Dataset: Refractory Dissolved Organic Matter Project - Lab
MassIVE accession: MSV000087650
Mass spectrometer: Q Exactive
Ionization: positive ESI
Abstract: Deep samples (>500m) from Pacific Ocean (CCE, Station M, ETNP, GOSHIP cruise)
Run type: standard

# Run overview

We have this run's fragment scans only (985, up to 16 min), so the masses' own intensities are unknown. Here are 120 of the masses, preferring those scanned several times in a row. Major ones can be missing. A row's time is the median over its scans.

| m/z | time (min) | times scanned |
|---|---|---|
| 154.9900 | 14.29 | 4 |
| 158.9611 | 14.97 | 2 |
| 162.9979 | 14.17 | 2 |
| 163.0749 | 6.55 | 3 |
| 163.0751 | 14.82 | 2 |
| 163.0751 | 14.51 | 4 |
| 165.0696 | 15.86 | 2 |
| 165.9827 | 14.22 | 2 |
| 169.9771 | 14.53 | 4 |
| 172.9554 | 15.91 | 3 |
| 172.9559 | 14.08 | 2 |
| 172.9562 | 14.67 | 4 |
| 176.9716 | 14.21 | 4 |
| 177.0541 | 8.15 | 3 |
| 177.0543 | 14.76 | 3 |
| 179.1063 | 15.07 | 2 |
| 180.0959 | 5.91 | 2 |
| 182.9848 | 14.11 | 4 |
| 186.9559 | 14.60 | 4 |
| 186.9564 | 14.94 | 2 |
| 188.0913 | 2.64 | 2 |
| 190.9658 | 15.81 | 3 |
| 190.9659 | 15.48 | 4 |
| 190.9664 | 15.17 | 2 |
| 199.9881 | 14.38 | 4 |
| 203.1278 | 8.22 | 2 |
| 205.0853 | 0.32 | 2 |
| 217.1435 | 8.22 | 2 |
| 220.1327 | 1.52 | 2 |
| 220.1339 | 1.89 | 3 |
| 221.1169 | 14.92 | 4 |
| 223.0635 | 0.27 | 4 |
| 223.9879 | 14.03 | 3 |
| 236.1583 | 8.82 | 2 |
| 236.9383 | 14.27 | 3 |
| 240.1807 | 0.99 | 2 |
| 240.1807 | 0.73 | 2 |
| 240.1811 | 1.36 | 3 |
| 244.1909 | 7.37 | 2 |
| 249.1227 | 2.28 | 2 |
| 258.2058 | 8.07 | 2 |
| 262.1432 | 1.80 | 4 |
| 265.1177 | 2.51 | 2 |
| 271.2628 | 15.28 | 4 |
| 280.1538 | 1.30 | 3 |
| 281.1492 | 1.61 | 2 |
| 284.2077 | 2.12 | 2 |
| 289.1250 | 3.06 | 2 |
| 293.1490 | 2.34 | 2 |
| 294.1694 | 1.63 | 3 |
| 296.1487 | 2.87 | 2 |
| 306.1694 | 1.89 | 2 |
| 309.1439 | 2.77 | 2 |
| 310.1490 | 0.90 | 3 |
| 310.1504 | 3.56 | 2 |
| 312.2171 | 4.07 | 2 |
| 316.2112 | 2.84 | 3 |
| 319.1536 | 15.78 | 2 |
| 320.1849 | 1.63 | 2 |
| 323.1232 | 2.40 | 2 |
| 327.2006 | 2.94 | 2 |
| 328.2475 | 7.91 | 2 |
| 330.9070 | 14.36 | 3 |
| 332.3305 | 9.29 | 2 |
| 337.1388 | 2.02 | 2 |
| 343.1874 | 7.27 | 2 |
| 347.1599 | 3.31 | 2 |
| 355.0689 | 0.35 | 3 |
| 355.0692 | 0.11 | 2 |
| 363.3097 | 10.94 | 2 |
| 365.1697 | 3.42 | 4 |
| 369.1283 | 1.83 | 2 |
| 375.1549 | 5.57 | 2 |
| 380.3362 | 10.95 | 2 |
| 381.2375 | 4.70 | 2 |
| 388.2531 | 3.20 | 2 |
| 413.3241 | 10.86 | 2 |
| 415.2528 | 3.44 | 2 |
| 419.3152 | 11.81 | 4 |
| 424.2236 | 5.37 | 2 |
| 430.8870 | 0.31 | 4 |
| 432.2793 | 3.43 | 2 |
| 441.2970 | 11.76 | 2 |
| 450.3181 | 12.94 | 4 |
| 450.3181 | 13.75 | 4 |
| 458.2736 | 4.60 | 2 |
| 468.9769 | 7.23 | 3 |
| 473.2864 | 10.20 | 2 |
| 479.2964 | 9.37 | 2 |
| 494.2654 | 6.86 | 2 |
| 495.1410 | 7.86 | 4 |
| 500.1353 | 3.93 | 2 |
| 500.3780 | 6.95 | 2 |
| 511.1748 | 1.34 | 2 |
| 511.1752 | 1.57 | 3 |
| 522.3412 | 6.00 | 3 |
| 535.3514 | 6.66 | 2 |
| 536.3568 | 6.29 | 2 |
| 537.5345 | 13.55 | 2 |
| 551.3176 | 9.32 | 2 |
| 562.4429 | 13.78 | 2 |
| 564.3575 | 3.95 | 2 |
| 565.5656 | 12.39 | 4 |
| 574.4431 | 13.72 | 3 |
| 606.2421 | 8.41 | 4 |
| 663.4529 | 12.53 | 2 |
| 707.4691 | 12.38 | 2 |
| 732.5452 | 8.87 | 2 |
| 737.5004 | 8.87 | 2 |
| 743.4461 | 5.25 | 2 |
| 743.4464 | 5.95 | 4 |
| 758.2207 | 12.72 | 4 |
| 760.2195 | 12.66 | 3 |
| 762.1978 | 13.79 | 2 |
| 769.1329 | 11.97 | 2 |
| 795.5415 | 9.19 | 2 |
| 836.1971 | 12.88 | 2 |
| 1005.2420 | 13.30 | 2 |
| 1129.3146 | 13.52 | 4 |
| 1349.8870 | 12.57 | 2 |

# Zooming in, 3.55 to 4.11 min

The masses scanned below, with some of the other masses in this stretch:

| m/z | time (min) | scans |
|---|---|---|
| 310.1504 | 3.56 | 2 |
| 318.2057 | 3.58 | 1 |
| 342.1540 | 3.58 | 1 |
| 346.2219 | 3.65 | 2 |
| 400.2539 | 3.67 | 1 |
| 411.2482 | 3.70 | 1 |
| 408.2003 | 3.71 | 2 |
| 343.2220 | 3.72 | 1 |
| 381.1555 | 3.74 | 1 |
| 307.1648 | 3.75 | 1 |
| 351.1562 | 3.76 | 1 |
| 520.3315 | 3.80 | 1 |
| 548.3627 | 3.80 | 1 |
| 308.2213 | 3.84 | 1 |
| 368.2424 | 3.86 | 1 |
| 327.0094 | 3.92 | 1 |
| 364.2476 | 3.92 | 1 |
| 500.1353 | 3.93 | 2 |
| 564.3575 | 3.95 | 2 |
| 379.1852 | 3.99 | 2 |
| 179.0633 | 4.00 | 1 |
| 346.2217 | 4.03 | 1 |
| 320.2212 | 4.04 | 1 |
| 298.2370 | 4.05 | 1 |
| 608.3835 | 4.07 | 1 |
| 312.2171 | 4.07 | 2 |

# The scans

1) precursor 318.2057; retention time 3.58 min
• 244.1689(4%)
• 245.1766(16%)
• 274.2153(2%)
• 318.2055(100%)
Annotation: The ion is C19H28NO3+.
Fragment ions: 244.1689: C16H22NO+; 245.1766: C16H23NO+•; 274.2153: C18H28NO+; 318.2055: C19H28NO3+ (precursor)

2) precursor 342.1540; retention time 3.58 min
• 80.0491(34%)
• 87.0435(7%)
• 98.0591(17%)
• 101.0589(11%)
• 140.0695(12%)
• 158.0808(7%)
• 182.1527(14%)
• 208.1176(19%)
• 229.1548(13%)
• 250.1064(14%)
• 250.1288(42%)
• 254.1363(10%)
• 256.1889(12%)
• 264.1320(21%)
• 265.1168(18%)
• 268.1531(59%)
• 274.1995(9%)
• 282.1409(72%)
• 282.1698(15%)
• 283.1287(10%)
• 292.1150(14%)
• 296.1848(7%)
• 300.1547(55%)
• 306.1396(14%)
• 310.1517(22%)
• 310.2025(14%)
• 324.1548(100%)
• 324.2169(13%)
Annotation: The ion is C16H24NO7+. A better scan would help confirm this.

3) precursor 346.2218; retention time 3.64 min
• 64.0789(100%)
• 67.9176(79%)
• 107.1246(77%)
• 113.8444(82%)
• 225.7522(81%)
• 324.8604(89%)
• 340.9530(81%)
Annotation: The ion is C17H32NO6+. A better scan would help confirm this.

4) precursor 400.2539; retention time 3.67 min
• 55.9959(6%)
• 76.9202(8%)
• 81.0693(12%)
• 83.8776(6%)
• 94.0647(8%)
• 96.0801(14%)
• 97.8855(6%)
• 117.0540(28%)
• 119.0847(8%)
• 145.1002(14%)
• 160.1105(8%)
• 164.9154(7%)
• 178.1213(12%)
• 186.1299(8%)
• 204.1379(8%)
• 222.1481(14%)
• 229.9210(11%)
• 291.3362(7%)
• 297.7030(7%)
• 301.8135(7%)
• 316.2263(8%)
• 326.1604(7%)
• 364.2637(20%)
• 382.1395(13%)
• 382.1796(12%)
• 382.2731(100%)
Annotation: By mass alone: 145.1002 C11H13+, 119.0847 C9H11+, 117.0540 C5H9O3+, 96.0801 C6H10N+, 94.0647 C6H8N+, 81.0693 C6H9+.

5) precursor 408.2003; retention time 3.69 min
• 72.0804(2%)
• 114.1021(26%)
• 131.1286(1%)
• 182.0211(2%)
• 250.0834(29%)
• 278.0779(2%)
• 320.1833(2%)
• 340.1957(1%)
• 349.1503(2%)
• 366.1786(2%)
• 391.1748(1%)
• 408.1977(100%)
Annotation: By mass alone: 114.1021 C5H12N3+, 72.0804 C4H10N+.

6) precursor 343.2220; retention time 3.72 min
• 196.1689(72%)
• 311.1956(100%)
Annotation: Ranked ion formulas (unconfirmed): C17H31N2O5+ 0.34. Losses from the precursor: CH4O to 311.1956.

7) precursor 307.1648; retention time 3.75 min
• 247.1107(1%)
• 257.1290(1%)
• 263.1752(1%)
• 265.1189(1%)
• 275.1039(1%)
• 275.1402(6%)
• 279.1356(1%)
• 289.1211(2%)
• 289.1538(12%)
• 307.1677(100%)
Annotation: Losses from the precursor: H2O to 289.1538, CO2 to 263.1752.

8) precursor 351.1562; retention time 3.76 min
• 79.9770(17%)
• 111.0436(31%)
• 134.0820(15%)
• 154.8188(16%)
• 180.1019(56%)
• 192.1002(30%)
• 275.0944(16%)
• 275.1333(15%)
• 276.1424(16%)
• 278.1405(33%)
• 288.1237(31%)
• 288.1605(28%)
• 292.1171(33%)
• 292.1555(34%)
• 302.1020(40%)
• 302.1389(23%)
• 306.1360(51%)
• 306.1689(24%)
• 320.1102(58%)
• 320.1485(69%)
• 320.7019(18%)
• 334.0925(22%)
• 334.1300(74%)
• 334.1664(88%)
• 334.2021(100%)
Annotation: Ion formula probably C20H24NaO4+. A better scan would help confirm this. Much of the strong signal is not assigned to this ion.

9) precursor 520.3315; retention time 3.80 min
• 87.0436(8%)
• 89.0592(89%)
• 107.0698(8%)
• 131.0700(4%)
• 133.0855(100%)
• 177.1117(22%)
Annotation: Neutral formula C22H46O12 ([M+NH4]+); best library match undecaethylene glycol, SMILES OCCOCCOCCOCCOCCOCCOCCOCCOCCOCCOCCO. Compound class: Organic oxygen compounds / Organooxygen compounds.
Fragment ions: 87.0436: C4H7O2+; 89.0592: C4H9O2+ from *CCOCCO; 131.0700: C6H11O3+; 133.0855: C6H13O3+ from *CCOCCOCCO; 177.1117: C8H17O4+ from *CCOCCOCCOCCO

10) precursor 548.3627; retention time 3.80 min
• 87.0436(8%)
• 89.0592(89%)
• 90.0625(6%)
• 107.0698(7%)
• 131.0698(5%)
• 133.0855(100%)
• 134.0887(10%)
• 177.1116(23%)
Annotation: C24H54NO12+; most likely C24H50O12 as [M+NH4]+. No structure assigned. Class: Organooxygen compounds.
Candidates for C24H50O12 [M+NH4]+, with the chance of each: 0.13 CCOCCOCCOCCOCCOCCOCCOCCOCCOCCOCCOCCO (in silico); 0.87 none of these
Fragment ions: 87.0436: C4H7O2+; 89.0592: C4H9O2+; 107.0698: C4H11O3+; 131.0698: C6H11O3+; 133.0855: C6H13O3+; 177.1116: C8H17O4+

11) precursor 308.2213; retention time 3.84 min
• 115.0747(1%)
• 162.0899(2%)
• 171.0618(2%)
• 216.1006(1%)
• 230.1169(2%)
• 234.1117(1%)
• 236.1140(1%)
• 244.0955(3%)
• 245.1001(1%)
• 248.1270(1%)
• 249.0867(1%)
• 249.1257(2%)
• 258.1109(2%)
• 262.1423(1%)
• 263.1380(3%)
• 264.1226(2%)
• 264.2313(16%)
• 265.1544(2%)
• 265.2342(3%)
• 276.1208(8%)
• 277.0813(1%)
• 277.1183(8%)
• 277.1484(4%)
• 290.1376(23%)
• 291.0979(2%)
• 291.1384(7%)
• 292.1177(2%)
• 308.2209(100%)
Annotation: Losses from the precursor: CO2 to 264.2313. By mass alone: 115.0747 C6H11O2+.

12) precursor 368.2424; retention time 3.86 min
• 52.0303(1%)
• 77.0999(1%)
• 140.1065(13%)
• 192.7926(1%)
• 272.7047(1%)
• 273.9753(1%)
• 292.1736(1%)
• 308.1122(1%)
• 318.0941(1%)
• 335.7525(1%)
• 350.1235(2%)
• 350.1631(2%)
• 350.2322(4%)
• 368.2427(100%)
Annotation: Ion formula probably C20H34NO5+.
Fragment ions: 140.1065: C8H14NO+; 368.2427: C20H34NO5+ (precursor)

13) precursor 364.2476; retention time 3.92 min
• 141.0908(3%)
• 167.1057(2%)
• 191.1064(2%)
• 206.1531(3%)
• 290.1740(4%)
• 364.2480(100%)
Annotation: The ion is C21H34NO4+.
Fragment ions: 141.0908: C8H13O2+; 167.1057: C10H15O2+; 191.1064: C12H15O2+; 206.1531: C13H20NO+; 290.1740: C17H24NO3+; 364.2480: C21H34NO4+ (precursor)

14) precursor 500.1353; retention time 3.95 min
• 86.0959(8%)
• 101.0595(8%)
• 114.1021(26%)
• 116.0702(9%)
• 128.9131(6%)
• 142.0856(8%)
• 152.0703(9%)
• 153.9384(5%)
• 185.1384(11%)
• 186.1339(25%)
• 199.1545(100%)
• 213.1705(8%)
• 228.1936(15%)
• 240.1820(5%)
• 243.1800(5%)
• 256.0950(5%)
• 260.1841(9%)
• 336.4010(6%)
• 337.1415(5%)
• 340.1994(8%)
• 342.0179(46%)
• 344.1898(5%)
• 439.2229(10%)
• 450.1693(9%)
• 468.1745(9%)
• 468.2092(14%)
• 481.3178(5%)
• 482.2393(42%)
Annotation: By mass alone: 152.0703 C8H10NO2+, 142.0856 C7H12NO2+, 116.0702 C5H10NO2+, 114.1021 C5H12N3+, 101.0595 C5H9O2+, 86.0959 C5H12N+.

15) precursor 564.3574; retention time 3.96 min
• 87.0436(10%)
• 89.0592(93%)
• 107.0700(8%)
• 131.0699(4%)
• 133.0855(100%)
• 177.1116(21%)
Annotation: C24H50O13, [M+NH4]+: dodecaethylene glycol or an isomer (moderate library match). OCCOCCOCCOCCOCCOCCOCCOCCOCCOCCOCCOCCO. Belongs to Organic oxygen compounds > Organooxygen compounds.
Fragment ions: 87.0436: C4H7O2+; 89.0592: C4H9O2+; 131.0699: C6H11O3+; 133.0855: C6H13O3+; 177.1116: C8H17O4+

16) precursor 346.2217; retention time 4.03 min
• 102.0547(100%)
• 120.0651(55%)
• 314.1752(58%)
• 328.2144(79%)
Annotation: C17H32NO6+; most likely C17H31NO6 as [M+H]+. No structure assigned.
Fragment ions: 102.0547: C4H8NO2+; 120.0651: C4H10NO3+

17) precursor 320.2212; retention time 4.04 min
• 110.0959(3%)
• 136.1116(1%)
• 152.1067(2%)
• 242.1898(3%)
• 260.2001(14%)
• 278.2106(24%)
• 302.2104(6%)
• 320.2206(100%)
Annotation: The ion is C19H30NO3+.
Fragment ions: 110.0959: C7H12N+; 136.1116: C9H14N+; 152.1067: C9H14NO+; 242.1898: C17H24N+; 260.2001: C17H26NO+; 278.2106: C17H28NO2+; 302.2104: C19H28NO2+; 320.2206: C19H30NO3+ (precursor)

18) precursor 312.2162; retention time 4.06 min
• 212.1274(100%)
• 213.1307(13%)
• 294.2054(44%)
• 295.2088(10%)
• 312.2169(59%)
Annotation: Ion formula probably C17H30NO4+.
Fragment ions: 212.1274: C11H18NO3+; 294.2054: C17H28NO3+; 312.2169: C17H30NO4+ (precursor)

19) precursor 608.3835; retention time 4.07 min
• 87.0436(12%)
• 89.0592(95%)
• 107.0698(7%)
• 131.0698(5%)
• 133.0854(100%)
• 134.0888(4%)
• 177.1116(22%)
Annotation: Tentative: HO-PEG13-OH (C26H54O14, [M+NH4]+), OCCOCCOCCOCCOCCOCCOCCOCCOCCOCCOCCOCCOCCO, or a close isomer.
Fragment ions: 87.0436: C4H7O2+; 89.0592: C4H9O2+; 133.0854: C6H13O3+; 177.1116: C8H17O4+

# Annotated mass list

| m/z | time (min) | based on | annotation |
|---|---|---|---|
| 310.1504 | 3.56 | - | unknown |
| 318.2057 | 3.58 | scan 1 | C19H28NO3+ |
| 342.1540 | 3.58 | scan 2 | probably C16H24NO7+ |
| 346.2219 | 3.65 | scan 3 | probably C17H32NO6+ |
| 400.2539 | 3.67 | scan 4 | unknown |
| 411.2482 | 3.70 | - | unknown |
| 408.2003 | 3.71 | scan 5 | unknown |
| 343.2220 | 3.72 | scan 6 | unknown |
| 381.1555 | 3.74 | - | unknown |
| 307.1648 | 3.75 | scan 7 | unknown |
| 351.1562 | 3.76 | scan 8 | tentatively C20H24NaO4+ (the spectrum may be mixed) |
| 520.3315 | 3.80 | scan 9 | putatively undecaethylene glycol, C22H46O12 [M+NH4]+, usually a lab contaminant |
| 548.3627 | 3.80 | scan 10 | probably C24H50O12 [M+NH4]+ |
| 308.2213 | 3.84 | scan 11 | unknown |
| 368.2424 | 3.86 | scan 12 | tentatively C20H34NO5+ |
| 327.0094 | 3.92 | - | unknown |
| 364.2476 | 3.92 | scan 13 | C21H34NO4+ |
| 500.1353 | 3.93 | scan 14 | unknown |
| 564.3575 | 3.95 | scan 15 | tentatively dodecaethylene glycol or an isomer, C24H50O13 [M+NH4]+, usually a lab contaminant |
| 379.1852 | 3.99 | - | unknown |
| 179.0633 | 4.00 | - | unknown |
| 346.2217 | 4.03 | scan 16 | probably C17H31NO6 [M+H]+ |
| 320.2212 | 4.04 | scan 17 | C19H30NO3+ |
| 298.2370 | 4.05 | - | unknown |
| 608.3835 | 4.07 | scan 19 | tentatively HO-PEG13-OH or an isomer, C26H54O14 [M+NH4]+, usually a lab contaminant |
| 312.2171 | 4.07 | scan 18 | tentatively C17H30NO4+ |